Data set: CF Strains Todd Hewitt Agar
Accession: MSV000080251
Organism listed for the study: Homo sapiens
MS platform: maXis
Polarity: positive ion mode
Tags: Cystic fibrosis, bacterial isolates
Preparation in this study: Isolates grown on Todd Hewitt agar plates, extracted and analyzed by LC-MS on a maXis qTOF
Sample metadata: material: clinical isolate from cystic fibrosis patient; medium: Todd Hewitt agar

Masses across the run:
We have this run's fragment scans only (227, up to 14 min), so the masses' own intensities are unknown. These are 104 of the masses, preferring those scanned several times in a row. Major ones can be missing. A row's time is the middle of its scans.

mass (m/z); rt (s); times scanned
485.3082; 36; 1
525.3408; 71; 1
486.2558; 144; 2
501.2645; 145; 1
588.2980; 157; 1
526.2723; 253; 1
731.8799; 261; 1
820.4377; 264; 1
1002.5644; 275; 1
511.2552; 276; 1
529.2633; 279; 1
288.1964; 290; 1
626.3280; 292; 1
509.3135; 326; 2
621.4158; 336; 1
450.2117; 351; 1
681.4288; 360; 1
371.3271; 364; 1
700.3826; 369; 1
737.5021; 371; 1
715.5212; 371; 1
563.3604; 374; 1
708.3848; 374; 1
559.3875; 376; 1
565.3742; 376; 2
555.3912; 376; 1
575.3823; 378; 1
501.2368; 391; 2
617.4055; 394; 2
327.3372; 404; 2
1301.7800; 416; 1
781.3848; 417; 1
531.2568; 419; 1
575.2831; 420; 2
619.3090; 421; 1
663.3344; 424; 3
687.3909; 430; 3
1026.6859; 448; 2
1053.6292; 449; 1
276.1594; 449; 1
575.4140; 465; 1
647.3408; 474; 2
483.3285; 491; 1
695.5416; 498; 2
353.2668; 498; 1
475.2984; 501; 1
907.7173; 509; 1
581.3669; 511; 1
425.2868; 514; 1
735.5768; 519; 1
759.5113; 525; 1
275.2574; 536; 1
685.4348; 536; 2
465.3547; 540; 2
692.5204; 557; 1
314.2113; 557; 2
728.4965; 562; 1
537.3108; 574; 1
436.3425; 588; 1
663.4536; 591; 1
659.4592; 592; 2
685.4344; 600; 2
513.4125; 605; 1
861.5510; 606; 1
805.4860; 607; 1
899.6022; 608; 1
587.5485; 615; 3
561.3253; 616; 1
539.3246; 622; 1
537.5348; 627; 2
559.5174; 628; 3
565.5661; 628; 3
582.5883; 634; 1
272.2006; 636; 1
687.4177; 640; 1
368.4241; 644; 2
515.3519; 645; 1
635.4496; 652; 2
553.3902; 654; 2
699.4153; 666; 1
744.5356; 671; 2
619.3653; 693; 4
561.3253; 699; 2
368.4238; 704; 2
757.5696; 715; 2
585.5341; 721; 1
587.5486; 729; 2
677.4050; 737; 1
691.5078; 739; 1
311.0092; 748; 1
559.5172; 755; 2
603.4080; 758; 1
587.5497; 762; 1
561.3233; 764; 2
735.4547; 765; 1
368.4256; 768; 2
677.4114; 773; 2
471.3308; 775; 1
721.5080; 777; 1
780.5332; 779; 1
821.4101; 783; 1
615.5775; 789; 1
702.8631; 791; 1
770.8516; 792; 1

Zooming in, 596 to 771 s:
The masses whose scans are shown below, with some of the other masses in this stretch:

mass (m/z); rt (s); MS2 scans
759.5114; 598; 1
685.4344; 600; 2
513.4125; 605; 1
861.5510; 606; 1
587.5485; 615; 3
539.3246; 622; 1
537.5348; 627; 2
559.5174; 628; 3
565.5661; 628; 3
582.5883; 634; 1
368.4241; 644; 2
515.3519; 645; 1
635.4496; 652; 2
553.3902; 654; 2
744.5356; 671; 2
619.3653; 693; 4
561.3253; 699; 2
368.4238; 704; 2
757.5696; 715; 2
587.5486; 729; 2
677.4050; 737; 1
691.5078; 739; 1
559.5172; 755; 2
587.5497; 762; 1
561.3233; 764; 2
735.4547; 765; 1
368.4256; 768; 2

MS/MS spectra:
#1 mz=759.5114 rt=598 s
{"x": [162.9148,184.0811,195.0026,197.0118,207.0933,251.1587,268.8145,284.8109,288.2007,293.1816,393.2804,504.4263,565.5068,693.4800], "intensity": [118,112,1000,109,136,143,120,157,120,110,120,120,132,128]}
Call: Tentative composition C39H77NaO10P+. This scan alone may not settle the call.
Peak assignments: 195.0026: C3H9NaO6P+

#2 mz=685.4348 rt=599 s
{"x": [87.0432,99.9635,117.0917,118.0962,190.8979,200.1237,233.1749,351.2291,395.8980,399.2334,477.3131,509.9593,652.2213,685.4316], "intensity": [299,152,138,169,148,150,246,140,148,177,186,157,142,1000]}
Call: The ion is C42H63NaO4P+. Another ion of the same compound would help confirm this.

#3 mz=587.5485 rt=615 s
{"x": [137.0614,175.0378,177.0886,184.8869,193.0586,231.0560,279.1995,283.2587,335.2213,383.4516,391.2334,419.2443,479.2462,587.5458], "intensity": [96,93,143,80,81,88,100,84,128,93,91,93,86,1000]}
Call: Tentative composition C36H72N2NaO2+. Another ion of the same compound would help confirm this.

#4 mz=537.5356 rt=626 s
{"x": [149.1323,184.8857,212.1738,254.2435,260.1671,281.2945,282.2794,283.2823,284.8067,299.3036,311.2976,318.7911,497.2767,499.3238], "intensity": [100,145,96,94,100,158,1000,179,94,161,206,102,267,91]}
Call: Tentative composition C34H69N2O2+.
Structure candidates for C34H68N2O2 [M+H]+, most likely first: 38% N-[2-(hexadecanoylamino)ethyl]hexadecanamide, CCCCCCCCCCCCCCCC(=O)NCCNC(=O)CCCCCCCCCCCCCCC; 5% 2-hexyl-N-[2-(2-hexyldecanoylamino)ethyl]decanamide, CCCCCCCCC(CCCCCC)C(=O)NCCNC(=O)C(CCCCCC)CCCCCCCC; 57% not listed
Peak assignments: 299.3036: C18H39N2O+; 282.2794: C18H36NO+; 281.2945: C18H37N2+; 149.1323: C11H17+

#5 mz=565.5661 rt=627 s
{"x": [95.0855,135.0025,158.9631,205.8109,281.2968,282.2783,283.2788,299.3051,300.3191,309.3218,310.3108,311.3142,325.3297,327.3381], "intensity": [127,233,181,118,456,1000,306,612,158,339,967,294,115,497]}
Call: Likely N-[2-(hexadecanoylamino)ethyl]octadecanamide, CCCCCCCCCCCCCCCCCC(=O)NCCNC(=O)CCCCCCCCCCCCCCC or a close isomer (C36H72N2O2, [M+H]+). This scan alone may not settle the call.
Peak assignments: 327.3381: C20H43N2O+; 310.3108: C20H40NO+; 299.3051: C18H39N2O+; 282.2783: C18H36NO+; 95.0855: C7H11+

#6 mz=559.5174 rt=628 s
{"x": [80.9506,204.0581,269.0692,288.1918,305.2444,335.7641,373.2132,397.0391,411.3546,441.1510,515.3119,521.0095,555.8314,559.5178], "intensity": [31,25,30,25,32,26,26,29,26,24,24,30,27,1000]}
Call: Tentative composition C34H68N2NaO2+. Another ion of the same compound would help confirm this.

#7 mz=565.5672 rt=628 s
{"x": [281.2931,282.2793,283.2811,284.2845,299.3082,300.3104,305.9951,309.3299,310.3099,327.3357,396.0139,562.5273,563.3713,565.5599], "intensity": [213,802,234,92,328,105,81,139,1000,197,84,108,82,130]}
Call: Tentative composition C36H73N2O2+.
Structure candidates for C36H72N2O2 [M+H]+, most likely first: 38% N-[2-(hexadecanoylamino)ethyl]octadecanamide, CCCCCCCCCCCCCCCCCC(=O)NCCNC(=O)CCCCCCCCCCCCCCC; 15% N-[4-(hexadecanoylamino)butyl]hexadecanamide, CCCCCCCCCCCCCCCC(=O)NCCCCNC(=O)CCCCCCCCCCCCCCC; 47% not listed
Peak assignments: 565.5599: C36H73N2O2+ (precursor); 327.3357: C20H43N2O+; 310.3099: C20H40NO+; 282.2793: C18H36NO+; 281.2931: C18H37N2+

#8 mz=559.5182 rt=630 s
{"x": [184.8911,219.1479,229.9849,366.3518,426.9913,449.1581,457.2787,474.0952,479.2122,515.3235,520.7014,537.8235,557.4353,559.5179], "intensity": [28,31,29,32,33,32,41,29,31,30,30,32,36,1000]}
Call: Tentative composition C34H68N2NaO2+. Another ion of the same compound would help confirm this.

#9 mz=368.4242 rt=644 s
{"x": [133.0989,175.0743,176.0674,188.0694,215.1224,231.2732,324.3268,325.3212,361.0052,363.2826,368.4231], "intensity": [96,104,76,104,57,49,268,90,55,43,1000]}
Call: The ion is C25H54N+. This scan alone may not settle the call.

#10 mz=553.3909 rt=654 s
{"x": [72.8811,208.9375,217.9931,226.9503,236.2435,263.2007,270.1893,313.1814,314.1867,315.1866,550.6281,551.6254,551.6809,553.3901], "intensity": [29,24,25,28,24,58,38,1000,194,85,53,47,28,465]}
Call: Tentative composition C30H58NaO5S+.
Structure candidates for C30H58O5S [M+Na]+, most likely first: 34% Didodecyl 3,3'-sulphinylbispropionate, CCCCCCCCCCCCOC(=O)CC[S+]([O-])CCC(=O)OCCCCCCCCCCCC; 66% not listed
Peak assignments: 553.3901: C30H58NaO5S+ (precursor); 263.2007: C17H27O2+

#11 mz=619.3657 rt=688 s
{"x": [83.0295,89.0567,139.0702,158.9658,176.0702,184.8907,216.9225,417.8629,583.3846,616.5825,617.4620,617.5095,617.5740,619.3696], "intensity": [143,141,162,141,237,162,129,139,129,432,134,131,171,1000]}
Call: Neutral losses: HCl to 583.3846.

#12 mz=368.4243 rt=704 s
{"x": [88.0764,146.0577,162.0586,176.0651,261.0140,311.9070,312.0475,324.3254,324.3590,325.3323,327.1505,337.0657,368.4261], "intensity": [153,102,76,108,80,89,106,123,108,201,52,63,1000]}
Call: Tentative composition C25H54N+.

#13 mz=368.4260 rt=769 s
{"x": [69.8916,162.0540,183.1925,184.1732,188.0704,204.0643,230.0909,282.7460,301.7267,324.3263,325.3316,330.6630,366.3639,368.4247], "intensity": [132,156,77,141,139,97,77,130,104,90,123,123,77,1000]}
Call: Tentative composition C25H54N+. This scan alone may not settle the call.

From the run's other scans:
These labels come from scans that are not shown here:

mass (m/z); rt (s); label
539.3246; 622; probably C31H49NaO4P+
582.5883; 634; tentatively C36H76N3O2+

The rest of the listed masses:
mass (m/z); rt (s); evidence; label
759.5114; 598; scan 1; tentatively C39H77NaO10P+
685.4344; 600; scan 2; probably C42H63NaO4P+
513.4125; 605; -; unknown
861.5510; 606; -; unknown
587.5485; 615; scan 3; tentatively C36H72N2NaO2+
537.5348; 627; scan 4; tentatively C34H69N2O2+
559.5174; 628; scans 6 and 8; tentatively C34H68N2NaO2+
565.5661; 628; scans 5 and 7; likely N-[2-(hexadecanoylamino)ethyl]octadecanamide or an isomer, C36H72N2O2 [M+H]+, usually a lab contaminant
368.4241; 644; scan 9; probably C25H54N+
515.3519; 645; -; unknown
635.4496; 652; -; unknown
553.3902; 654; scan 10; tentatively C30H58NaO5S+
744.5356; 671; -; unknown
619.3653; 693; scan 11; unknown
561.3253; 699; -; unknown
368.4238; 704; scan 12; tentatively C25H54N+
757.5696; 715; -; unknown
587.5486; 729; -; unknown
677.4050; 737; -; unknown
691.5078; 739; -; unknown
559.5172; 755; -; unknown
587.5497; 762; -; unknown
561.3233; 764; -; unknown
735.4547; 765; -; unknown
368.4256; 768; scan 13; tentatively C25H54N+